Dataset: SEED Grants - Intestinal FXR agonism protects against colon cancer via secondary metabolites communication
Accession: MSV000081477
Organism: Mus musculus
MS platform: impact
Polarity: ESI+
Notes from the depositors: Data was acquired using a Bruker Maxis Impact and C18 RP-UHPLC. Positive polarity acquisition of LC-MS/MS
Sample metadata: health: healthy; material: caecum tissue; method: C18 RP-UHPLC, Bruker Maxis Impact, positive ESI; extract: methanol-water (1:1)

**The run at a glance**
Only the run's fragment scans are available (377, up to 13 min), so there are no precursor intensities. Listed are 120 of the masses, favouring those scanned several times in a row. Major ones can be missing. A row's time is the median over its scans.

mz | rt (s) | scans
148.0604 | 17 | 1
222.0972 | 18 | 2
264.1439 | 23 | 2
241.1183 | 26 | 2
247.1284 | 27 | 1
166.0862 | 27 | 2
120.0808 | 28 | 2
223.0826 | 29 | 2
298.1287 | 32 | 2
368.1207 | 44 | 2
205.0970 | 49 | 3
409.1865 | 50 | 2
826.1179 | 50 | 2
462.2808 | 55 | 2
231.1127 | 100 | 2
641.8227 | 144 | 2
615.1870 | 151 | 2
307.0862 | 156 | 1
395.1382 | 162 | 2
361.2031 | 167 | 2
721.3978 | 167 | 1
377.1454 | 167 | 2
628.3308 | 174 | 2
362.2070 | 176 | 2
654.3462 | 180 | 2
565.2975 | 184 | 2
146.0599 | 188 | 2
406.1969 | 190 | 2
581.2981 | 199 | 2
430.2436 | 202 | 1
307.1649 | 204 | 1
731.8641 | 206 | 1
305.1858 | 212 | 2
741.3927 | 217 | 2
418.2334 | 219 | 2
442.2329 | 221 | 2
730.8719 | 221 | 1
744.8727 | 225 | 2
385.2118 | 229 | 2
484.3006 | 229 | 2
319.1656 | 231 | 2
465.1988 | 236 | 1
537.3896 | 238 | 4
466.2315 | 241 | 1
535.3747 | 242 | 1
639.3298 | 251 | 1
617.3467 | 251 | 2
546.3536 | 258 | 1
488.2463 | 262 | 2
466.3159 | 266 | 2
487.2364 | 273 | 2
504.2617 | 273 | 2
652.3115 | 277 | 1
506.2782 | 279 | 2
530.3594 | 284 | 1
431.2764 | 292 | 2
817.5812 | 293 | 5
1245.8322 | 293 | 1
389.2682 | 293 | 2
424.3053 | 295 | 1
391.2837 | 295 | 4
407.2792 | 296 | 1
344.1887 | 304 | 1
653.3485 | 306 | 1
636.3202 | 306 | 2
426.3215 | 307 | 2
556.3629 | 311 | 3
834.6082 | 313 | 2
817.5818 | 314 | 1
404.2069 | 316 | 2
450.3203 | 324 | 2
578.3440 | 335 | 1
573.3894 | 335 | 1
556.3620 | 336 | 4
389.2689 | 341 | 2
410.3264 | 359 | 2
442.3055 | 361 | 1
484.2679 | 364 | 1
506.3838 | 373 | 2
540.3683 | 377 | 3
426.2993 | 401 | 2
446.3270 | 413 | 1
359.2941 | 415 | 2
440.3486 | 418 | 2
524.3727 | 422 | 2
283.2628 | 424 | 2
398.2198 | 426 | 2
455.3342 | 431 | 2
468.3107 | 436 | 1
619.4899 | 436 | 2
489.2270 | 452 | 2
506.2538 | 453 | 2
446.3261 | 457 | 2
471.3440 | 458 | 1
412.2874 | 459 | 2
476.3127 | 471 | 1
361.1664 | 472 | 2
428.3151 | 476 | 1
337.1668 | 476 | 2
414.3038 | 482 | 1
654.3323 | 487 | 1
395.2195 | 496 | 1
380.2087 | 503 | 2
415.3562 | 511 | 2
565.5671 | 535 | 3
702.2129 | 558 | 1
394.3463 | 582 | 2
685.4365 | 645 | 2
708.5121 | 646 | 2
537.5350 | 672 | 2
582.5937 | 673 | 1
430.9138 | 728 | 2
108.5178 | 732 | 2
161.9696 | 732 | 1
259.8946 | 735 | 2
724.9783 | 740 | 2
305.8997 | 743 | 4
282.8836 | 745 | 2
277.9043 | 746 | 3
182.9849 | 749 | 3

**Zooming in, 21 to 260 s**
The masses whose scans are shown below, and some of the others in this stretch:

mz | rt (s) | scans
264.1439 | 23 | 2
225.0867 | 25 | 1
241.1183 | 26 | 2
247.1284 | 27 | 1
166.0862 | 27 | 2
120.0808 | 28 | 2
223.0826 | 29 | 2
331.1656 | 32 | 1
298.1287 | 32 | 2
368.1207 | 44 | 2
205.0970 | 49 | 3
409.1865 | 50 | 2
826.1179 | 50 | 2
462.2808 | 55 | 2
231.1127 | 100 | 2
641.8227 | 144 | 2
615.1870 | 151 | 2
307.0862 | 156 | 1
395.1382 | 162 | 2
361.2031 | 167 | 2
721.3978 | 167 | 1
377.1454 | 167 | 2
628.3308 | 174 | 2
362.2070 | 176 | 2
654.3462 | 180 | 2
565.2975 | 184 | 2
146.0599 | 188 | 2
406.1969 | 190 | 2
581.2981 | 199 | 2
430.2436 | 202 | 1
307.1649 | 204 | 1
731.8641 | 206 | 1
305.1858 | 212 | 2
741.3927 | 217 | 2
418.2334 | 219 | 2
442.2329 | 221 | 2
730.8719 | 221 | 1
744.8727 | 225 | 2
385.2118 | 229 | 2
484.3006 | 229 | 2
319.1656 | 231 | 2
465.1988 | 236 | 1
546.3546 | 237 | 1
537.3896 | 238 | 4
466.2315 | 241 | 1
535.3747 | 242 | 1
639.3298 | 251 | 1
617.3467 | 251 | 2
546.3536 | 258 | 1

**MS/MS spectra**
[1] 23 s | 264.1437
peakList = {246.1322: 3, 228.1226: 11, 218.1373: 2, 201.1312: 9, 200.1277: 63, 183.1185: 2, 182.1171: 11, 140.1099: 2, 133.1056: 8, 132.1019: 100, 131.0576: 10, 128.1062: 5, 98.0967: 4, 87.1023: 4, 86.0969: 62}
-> Likely formula C11H21NO6 ([M+H]+, ion C11H22NO6+). (p = 0.95). Likely class: Carboxylic acids and derivatives.
Assigned peaks: 86.0969 = C5H12N+ | 128.1062 = C7H14NO+ | 132.1019 = C6H14NO2+ | 182.1171 = C10H16NO2+ | 200.1277 = C10H18NO3+ (CH2O2 + H2O lost) | 228.1226 = C11H18NO4+ (2 H2O lost)
Chance of each structure for C11H21NO6 [M+H]+: CC(C)CC(NCC(=O)C(O)C(O)CO)C(=O)O 0.08 | CC(C)CC(NC1OC(CO)C(O)C1O)C(=O)O (in silico) 0.03 | CC(C)CC(NC(=O)CC(O)C(O)CO)C(=O)O (in silico) 0.03 | something else 0.86

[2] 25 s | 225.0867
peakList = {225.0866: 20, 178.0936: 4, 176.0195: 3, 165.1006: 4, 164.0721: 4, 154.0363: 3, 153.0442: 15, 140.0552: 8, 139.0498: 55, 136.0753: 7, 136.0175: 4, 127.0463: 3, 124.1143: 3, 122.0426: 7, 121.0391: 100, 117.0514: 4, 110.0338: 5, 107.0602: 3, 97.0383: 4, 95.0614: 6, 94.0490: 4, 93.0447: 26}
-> Likely formula C10H12N2O4 ([M+H]+, ion C10H13N2O4+). (p = 0.94).
Assigned peaks: 93.0447 = C5H5N2+ | 121.0391 = C6H5N2O+ | 136.0753 = C8H10NO+ (C2H3NO3 lost) | 139.0498 = C6H7N2O2+ (C4H6O2 lost) | 225.0866 = C10H13N2O4+ (precursor)
Chance of each structure for C10H12N2O4 [M+H]+: CC(CC(=O)O)OC(=O)C=Cc1c[nH]cn1 (in silico) 0.16 | 3-[1-(1-acetyloxyethyl)imidazol-4-yl]prop-2-enoic acid, CC(=O)OC(C)n1cnc(C=CC(=O)O)c1 0.07 | O=C(O)CCCOC(=O)C=Cc1c[nH]cn1 (in silico) 0.03 | something else 0.74

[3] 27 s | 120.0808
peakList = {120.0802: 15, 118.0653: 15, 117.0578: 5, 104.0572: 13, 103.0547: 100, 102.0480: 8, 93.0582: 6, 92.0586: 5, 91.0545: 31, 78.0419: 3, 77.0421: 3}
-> Composition C8H10N+; not identified further. (p = 1.00).
Assigned peaks: 91.0545 = C7H7+ (CH3N lost) | 103.0547 = C8H7+ (NH3 lost) | 120.0802 = C8H10N+ (precursor)

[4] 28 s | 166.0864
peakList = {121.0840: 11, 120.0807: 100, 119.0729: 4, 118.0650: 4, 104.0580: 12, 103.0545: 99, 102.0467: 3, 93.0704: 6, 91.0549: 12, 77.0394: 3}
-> Level 2: Phenylalanine | C9H11NO2 | [M+H]+ | NC(Cc1ccccc1)C(=O)O. Class: Carboxylic acids and derivatives.
Assigned peaks: 91.0549 = C7H7+ benzyl/tropylium | 93.0704 = C7H9+ (*Cc1ccccc1) | 103.0545 = C8H7+ (CH5NO2 lost) | 120.0807 = C8H10N+ phenylalanine immonium

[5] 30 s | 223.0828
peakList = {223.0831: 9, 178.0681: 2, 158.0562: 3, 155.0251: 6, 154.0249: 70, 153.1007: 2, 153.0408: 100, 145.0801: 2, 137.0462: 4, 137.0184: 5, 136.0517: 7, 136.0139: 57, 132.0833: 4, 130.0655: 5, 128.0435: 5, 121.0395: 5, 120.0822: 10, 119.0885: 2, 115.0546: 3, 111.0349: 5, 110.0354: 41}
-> Likely formula C9H10N4O3 ([M+H]+, ion C9H11N4O3+). (p = 0.99). Likely class: Imidazopyrimidines.
Assigned peaks: 110.0354 = C4H4N3O+ | 121.0395 = C6H5N2O+ | 153.0408 = C5H5N4O2+ (C4H6O lost) | 154.0249 = C5H4N3O3+ (C4H7N lost) | 223.0831 = C9H11N4O3+ (precursor)

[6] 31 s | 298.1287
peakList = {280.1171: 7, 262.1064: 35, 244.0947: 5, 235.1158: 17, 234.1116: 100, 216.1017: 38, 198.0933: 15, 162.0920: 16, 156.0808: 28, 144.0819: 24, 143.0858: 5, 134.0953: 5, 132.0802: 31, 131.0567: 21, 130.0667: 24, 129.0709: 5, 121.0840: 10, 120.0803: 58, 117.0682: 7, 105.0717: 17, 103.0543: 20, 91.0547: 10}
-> Likely formula C14H19NO6 ([M+H]+, ion C14H20NO6+). (p = 0.99). Likely class: Carboxylic acids and derivatives.
Assigned peaks: 91.0547 = C7H7+ | 103.0543 = C8H7+ | 120.0803 = C8H10N+ | 132.0802 = C9H10N+ | 143.0858 = C11H11+ | 156.0808 = C11H10N+ | 162.0920 = C10H12NO+ | 216.1017 = C13H14NO2+ | 234.1116 = C13H16NO3+ (CH2O2 + H2O lost) | 262.1064 = C14H16NO4+ (2 H2O lost) | 280.1171 = C14H18NO5+ (H2O lost)
Chance of each structure for C14H19NO6 [M+H]+: O=C(O)C(Cc1ccccc1)NCC1(O)OCC(O)C1O 0.28 | O=CC(NC(Cc1ccccc1)C(=O)O)C(O)C(O)CO (in silico) 0.05 | O=C(O)C(Cc1ccccc1)N=CC(O)C(O)C(O)CO (in silico) 0.03 | something else 0.64

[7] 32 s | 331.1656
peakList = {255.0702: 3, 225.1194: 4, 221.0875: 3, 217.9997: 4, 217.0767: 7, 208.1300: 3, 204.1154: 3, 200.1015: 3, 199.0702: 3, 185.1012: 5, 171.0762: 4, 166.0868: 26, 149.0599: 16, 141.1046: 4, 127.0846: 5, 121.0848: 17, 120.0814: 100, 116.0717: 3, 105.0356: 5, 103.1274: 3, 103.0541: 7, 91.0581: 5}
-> Elutes with scan 4, and together they fit one molecule, C9H11NO2, as [M+H]+ there and [2M+H]+ here. The ion is then C18H23N2O4+.
Assigned peaks: 103.0541 = C8H7+ | 120.0814 = C8H10N+ | 149.0599 = C9H9O2+ | 166.0868 = C9H12NO2+ | 217.0767 = C15H9N2+

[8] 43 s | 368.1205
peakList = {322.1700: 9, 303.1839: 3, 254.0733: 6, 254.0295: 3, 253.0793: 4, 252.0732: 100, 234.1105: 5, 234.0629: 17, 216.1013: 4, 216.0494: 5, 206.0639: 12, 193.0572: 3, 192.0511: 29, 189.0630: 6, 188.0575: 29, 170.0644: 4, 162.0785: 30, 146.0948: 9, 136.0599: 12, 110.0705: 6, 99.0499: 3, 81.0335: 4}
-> Likely formula C14H17N5O7 ([M+H]+, ion C14H18N5O7+). (p = 0.93). Likely class: Purine nucleosides.
Assigned peaks: 81.0335 = C5H5O+ | 110.0705 = C5H8N3+ | 136.0599 = C4H10NO4+ | 162.0785 = C9H10N2O+• | 192.0511 = C7H6N5O2+ | 216.0494 = C8H10NO6+ | 252.0732 = C9H10N5O4+ | 254.0733 = C5H12N5O7+
Chance of each structure for C14H17N5O7 [M+H]+: O=C(O)CC(Nc1ncnc2c1ncn2C1CC(O)C(CO)O1)C(=O)O (in silico) 0.21 | something else 0.79

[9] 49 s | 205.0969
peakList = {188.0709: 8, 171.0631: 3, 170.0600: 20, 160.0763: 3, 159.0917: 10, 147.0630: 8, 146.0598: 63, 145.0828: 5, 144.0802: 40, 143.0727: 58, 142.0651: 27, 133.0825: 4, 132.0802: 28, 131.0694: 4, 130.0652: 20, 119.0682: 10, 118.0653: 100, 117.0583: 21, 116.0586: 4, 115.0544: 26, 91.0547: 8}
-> [M+H]+, C11H12N2O2, NC(Cc1c[nH]c2ccccc12)C(=O)O, Tryptophan [level 2]. Belongs to Organoheterocyclic compounds / Indoles and derivatives.
Assigned peaks: 91.0547 = C7H7+ | 115.0544 = C9H7+ (C2H6N2O2 lost) | 118.0653 = C8H8N+ (*c1c[nH]c2ccccc12) | 130.0652 = C9H8N+ indolylmethyl (quinolinium) | 132.0802 = C9H10N+ (*Cc1c[nH]c2ccccc12) | 142.0651 = C10H8N+ (CH5NO2 lost) | 143.0727 = C10H9N+• | 144.0802 = C10H10N+ (CH3NO2 lost) | 146.0598 = C9H8NO+ (C2H5NO lost) | 159.0917 = C10H11N2+ tryptophan immonium | 170.0600 = C11H8NO+ (H2O + NH3 lost) | 188.0709 = C11H10NO2+ (NH3 lost)

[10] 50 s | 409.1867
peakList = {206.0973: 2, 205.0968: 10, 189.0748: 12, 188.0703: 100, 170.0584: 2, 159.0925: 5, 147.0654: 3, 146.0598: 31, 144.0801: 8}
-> Composition C22H25N4O4+; not identified further. (p = 0.99). Likely class: Indoles and derivatives.
Assigned peaks: 144.0801 = C10H10N+ | 146.0598 = C9H8NO+ | 159.0925 = C10H11N2+ | 188.0703 = C11H10NO2+ | 205.0968 = C11H13N2O2+

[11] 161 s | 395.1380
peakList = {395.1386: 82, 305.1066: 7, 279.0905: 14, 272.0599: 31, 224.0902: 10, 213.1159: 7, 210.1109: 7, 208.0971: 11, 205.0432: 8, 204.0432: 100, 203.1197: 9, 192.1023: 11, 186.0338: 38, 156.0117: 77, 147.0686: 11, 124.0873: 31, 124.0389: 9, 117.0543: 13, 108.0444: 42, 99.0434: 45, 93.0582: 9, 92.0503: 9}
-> Likely formula C17H22N4O5S ([M+H]+, ion C17H23N4O5S+). (p = 0.93). Likely class: Benzene and substituted derivatives.
Assigned peaks: 92.0503 = C6H6N+ | 99.0434 = C5H7O2+ | 108.0444 = C6H6NO+ | 117.0543 = C5H9O3+ | 124.0389 = C6H6NO2+ | 124.0873 = C6H10N3+ | 147.0686 = C9H9NO+• | 156.0117 = C6H6NO2S+ | 192.1023 = C11H14NO2+ | 204.0432 = C6H10N3O3S+ | 205.0432 = C10H9N2OS+ | 208.0971 = C11H14NO3+ | 213.1159 = C9H17N4S+ | 224.0902 = C9H12N4O3+• | 279.0905 = C12H15N4O2S+ | 305.1066 = C14H17N4O2S+ (C3H6O3 lost) | 395.1386 = C17H23N4O5S+ (precursor)
Chance of each structure for C17H22N4O5S [M+H]+: Cc1cc(C)nc(NS(=O)(=O)c2ccc(NC3CC(O)C(CO)O3)cc2)n1 (in silico) 0.17 | something else 0.83

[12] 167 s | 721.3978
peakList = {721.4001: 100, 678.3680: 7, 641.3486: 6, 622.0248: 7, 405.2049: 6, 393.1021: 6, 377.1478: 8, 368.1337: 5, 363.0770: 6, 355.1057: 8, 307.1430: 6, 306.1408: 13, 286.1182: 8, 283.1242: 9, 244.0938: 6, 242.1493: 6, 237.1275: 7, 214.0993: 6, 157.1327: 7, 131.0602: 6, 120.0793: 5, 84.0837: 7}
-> Best formula C41H49FN8O3 as [M+H]+; not identified further.
Assigned peaks: 131.0602 = C8H7N2+ | 157.1327 = C8H17N2O+ | 214.0993 = C9H13FN3O2+ | 242.1493 = C11H20N3O3+ | 244.0938 = C10H10N7O+ | 283.1242 = C17H16FN2O+ | 286.1182 = C15H16N3O3+ | 368.1337 = C16H16N8O3+• | 405.2049 = C19H26FN6O3+ | 678.3680 = C40H47FN6O3+• | 721.4001 = C41H50FN8O3+ (precursor)

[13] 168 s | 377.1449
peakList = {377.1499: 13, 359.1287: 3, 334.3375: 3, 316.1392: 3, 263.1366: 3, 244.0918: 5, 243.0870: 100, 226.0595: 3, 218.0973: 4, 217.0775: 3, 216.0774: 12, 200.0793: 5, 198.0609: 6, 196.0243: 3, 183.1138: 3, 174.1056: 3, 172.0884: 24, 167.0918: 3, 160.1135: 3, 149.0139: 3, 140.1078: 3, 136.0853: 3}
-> Best structure, with high confidence: Riboflavin, Cc1cc2nc3c(=O)[nH]c(=O)nc-3n(CC(O)C(O)C(O)CO)c2cc1C (C17H20N4O6, [M+H]+). (p = 0.90). Likely class: Pteridines and derivatives.
Assigned peaks: 172.0884 = C12H12O+• | 216.0774 = C11H10N3O2+
Chance of each structure for C17H20N4O6 [M+H]+: Riboflavin, Cc1cc2nc3c(=O)[nH]c(=O)nc-3n(CC(O)C(O)C(O)CO)c2cc1C 0.90 | something else 0.10

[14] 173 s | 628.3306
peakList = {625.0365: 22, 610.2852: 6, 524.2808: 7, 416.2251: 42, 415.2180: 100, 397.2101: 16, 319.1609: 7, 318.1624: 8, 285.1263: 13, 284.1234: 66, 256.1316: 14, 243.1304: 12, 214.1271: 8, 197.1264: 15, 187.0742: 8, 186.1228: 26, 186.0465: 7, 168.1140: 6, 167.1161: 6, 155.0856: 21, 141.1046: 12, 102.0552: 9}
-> Likely formula C27H45N7O10 ([M+H]+, ion C27H46N7O10+). (p = 0.92).
Assigned peaks: 102.0552 = C4H8NO2+ | 155.0856 = C12H11+ | 186.1228 = C8H16N3O2+ | 197.1264 = C8H15N5O+• | 243.1304 = C6H19N4O6+ | 256.1316 = C14H16N4O+• | 284.1234 = C12H18N3O5+ | 318.1624 = C8H24N5O8+ | 319.1609 = C12H23N4O6+ | 397.2101 = C20H31NO7+• | 415.2180 = C18H31N4O7+ | 524.2808 = C23H38N7O7+
Chance of each structure for C27H45N7O10 [M+H]+: CCC(C)C(NC(=O)C(CCC(=O)O)NC(=O)CNC(=O)C1CCCN1C(=O)C(NC(=O)C(N)CC(N)=O)C(C)C)C(=O)O (in silico) 0.08 | CC(C)CC(NC(=O)C(CCC(=O)O)NC(=O)CNC(=O)C1CCCN1C(=O)C(NC(=O)C(N)CC(N)=O)C(C)C)C(=O)O (in silico) 0.03 | something else 0.89

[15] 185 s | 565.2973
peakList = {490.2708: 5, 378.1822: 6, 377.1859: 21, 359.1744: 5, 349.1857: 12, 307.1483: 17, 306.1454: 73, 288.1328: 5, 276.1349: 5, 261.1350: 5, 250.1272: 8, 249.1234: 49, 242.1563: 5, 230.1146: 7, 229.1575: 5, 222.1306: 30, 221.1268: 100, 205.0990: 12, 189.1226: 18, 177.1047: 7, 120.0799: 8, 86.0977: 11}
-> Likely formula C26H40N6O8 ([M+H]+, ion C26H41N6O8+). (p = 0.96). Likely class: Polypeptides.
Assigned peaks: 120.0799 = C8H10N+ | 189.1226 = C8H17N2O3+ | 221.1268 = C10H15N5O+• | 249.1234 = C13H17N2O3+ | 261.1350 = C13H17N4O2+ | 276.1349 = C14H18N3O3+ | 306.1454 = C15H20N3O4+ | 359.1744 = C23H23N2O2+ | 377.1859 = C23H25N2O3+

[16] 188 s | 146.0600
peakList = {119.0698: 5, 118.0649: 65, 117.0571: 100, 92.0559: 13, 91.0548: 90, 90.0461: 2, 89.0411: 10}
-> Composition C9H8NO+; not identified further. (p = 1.00).
Assigned peaks: 91.0548 = C7H7+ (C2HNO lost) | 117.0571 = C8H7N+• | 118.0649 = C8H8N+ (CO lost)

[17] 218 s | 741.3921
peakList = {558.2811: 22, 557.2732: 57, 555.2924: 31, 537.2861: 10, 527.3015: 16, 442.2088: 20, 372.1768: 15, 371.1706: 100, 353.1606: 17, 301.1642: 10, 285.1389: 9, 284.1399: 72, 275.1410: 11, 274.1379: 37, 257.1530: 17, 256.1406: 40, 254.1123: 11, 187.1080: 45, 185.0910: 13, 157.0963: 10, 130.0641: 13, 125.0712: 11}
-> Likely formula C36H52N8O9 ([M+H]+, ion C36H53N8O9+). (p = 0.95). Likely class: Polypeptides.
Assigned peaks: 125.0712 = C6H9N2O+ | 130.0641 = C9H8N+ | 157.0963 = C7H13N2O2+ | 185.0910 = C8H13N2O3+ | 187.1080 = C8H15N2O3+ | 256.1406 = C10H18N5O3+ | 257.1530 = C17H21O2+ | 274.1379 = C9H18N6O4+• | 284.1399 = C16H18N3O2+ | 285.1389 = C20H17N2+ | 301.1642 = C15H25O6+ | 353.1606 = C19H21N4O3+ | 442.2088 = C22H28N5O5+ | 555.2924 = C28H39N6O6+ | 558.2811 = C29H40N3O8+
Chance of each structure for C36H52N8O9 [M+H]+: CCC(C)C(NC(=O)C(C)N)C(=O)N1CCCC1C(=O)NC(Cc1c[nH]c2ccccc12)C(=O)NC(CO)C(=O)N1CCCC1C(=O)NC(C)C(=O)O (in silico) 0.12 | something else 0.88

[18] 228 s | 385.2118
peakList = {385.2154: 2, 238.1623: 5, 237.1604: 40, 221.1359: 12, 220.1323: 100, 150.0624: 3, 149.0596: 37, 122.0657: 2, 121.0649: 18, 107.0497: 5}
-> Composition C22H29N2O4+; not identified further. (p = 0.99).
Assigned peaks: 107.0497 = C7H7O+ | 121.0649 = C8H9O+ | 149.0596 = C9H9O2+ | 220.1323 = C13H18NO2+ | 237.1604 = C13H21N2O2+ | 385.2154 = C22H29N2O4+ (precursor)

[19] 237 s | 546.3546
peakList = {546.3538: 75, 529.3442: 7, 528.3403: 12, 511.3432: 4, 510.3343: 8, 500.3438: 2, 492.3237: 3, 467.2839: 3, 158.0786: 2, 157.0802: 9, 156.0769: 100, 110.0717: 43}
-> Likely formula C30H47N3O6 ([M+H]+, ion C30H48N3O6+). (p = 0.96). Likely class: Steroids and steroid derivatives.
Assigned peaks: 110.0717 = C5H8N3+ | 156.0769 = C6H10N3O2+
Chance of each structure for C30H47N3O6 [M+H]+: His-CA, CC(CCC(=O)NC(Cc1cnc[nH]1)C(=O)O)C1CCC2C3C(O)CC4CC(O)CCC4(C)C3CC(O)C12C 0.14 | His-bMCA, CC(CCC(=O)NC(Cc1cnc[nH]1)C(=O)O)C1CCC2C3C(O)C(O)C4CC(O)CCC4(C)C3CCC12C (in silico) 0.08 | something else 0.78

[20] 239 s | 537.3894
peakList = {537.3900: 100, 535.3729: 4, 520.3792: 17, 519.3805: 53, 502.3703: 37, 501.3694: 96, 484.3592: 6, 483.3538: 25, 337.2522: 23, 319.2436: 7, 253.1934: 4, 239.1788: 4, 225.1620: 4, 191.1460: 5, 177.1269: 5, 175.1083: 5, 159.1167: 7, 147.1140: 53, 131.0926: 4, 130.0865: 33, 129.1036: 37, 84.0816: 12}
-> Likely formula C30H52N2O6 ([M+H]+, ion C30H53N2O6+). (p = 0.97). Likely class: Steroids and steroid derivatives.
Assigned peaks: 84.0816 = C5H10N+ | 130.0865 = C6H12NO2+ | 159.1167 = C12H15+ | 175.1083 = C7H15N2O3+ | 177.1269 = C12H17O+ | 239.1788 = C18H23+ | 483.3538 = C27H49NO6+• | 501.3694 = C30H49N2O4+ (2 H2O lost) | 519.3805 = C30H51N2O5+ (H2O lost) | 537.3900 = C30H53N2O6+ (precursor)

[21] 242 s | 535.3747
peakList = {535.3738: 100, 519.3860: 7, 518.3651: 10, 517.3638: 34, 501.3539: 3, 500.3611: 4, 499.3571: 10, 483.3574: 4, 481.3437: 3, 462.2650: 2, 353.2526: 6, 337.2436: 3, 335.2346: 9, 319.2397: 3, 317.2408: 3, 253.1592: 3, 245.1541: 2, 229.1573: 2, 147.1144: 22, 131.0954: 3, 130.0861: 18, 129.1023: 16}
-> Likely formula C30H50N2O6 ([M+H]+, ion C30H51N2O6+). (p = 0.91). Likely class: Steroids and steroid derivatives.
Assigned peaks: 129.1023 = C6H13N2O+ | 130.0861 = C6H12NO2+ | 245.1541 = C16H21O2+ | 253.1592 = C18H21O+ | 481.3437 = C30H45N2O3+ (3 H2O lost) | 517.3638 = C30H49N2O5+ (H2O lost) | 535.3738 = C30H51N2O6+ (precursor)
Chance of each structure for C30H50N2O6 [M+H]+: CC(CCC(=O)NC(CCCCN)C(=O)O)C1CCC2C3C(=O)CC4CC(O)CCC4(C)C3CC(O)C12C (in silico) 0.18 | something else 0.82

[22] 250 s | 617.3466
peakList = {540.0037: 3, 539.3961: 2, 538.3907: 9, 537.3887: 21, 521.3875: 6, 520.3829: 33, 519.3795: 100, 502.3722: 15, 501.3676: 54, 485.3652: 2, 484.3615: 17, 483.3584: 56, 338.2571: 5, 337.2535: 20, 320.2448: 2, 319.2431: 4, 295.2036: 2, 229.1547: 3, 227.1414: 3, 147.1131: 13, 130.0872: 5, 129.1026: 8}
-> Likely formula C30H52N2O9S ([M+H]+, ion C30H53N2O9S+). (p = 0.99). Likely class: Steroids and steroid derivatives.
Assigned peaks: 129.1026 = C6H13N2O+ | 147.1131 = C6H15N2O2+ | 337.2535 = C24H33O+ | 519.3795 = C30H51N2O5+ (H2O4S lost) | 537.3887 = C30H53N2O6+ (SO3 lost)
Chance of each structure for C30H52N2O9S [M+H]+: CC(CCC(=O)NC(CCCCN)C(=O)O)C1CCC2C3C(O)CC4CC(OS(=O)(=O)O)CCC4(C)C3CC(O)C12C (in silico) 0.11 | something else 0.89

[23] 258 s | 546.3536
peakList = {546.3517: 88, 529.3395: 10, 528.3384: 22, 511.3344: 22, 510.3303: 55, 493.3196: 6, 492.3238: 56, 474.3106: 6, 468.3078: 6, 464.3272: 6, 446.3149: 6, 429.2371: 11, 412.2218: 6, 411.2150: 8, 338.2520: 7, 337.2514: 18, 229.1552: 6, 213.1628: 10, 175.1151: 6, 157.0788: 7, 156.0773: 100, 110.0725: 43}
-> His-CA, CC(CCC(=O)NC(Cc1cnc[nH]1)C(=O)O)C1CCC2C3C(O)CC4CC(O)CCC4(C)C3CC(O)C12C or a close isomer (C30H47N3O6, [M+H]+). (p = 0.94). Likely class: Steroids and steroid derivatives.
Assigned peaks: 156.0773 = C6H10N3O2+ | 213.1628 = C16H21+ | 229.1552 = C11H21N2O3+ | 337.2514 = C24H33O+ | 429.2371 = C24H33N2O5+ | 446.3149 = C29H40N3O+ | 464.3272 = C29H42N3O2+ | 468.3078 = C24H42N3O6+ (C6H6 lost) | 474.3106 = C30H40N3O2+ | 510.3303 = C30H44N3O4+ (2 H2O lost) | 546.3517 = C30H48N3O6+ (precursor)
Chance of each structure for C30H47N3O6 [M+H]+: His-CA, CC(CCC(=O)NC(Cc1cnc[nH]1)C(=O)O)C1CCC2C3C(O)CC4CC(O)CCC4(C)C3CC(O)C12C 0.50 | something else 0.50

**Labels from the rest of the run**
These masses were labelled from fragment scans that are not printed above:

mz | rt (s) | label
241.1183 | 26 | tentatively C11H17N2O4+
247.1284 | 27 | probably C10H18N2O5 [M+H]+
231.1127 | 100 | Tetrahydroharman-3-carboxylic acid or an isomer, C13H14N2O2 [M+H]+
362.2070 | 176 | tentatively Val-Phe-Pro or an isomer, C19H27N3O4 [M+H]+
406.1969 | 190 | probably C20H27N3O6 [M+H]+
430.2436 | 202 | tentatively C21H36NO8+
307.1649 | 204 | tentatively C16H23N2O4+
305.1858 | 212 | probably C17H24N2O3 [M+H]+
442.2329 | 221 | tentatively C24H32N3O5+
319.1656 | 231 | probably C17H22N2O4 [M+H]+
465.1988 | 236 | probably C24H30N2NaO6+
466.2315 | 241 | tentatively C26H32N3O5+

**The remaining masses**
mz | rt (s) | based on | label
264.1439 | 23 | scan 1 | probably C11H21NO6 [M+H]+
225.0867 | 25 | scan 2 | probably C10H12N2O4 [M+H]+
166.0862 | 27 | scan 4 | putatively Phenylalanine, C9H11NO2 [M+H]+
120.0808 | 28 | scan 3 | C8H10N+
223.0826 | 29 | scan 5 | probably C9H10N4O3 [M+H]+
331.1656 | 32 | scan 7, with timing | probably [2M+H]+ of the molecule that gives 166.0862 (putatively Phenylalanine)
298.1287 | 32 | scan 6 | probably C14H19NO6 [M+H]+
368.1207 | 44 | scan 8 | probably C14H17N5O7 [M+H]+
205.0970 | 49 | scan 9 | putatively Tryptophan, C11H12N2O2 [M+H]+
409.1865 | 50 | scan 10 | C22H25N4O4+
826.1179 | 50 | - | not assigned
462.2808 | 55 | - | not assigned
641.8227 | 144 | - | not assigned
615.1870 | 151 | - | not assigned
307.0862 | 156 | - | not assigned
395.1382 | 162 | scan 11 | probably C17H22N4O5S [M+H]+
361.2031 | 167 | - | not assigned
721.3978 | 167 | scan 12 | probably C41H49FN8O3 [M+H]+
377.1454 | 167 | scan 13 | Riboflavin, C17H20N4O6 [M+H]+
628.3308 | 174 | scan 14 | probably C27H45N7O10 [M+H]+
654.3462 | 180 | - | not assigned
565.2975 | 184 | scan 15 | probably C26H40N6O8 [M+H]+
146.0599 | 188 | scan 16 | C9H8NO+
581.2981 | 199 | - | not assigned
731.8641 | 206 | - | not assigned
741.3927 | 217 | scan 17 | probably C36H52N8O9 [M+H]+
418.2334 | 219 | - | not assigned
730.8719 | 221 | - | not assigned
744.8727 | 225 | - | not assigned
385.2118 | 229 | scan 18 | C22H29N2O4+
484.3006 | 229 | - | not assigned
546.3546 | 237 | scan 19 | probably C30H47N3O6 [M+H]+
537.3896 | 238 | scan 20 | probably C30H52N2O6 [M+H]+
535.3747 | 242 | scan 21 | probably C30H50N2O6 [M+H]+
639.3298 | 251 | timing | probably [M+Na]+ of the molecule that gives 617.3467 (C30H52N2O9S)
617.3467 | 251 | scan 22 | probably C30H52N2O9S [M+H]+
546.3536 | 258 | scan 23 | His-CA or an isomer, C30H47N3O6 [M+H]+

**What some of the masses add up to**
- At 27 s, 2 masses probably come from one molecule, putatively Phenylalanine (C9H11NO2): 166.0862 [M+H]+ and 331.1656 [2M+H]+.
- At 251 s, 2 masses probably come from one molecule, C30H52N2O9S: 617.3467 [M+H]+ and 639.3298 [M+Na]+.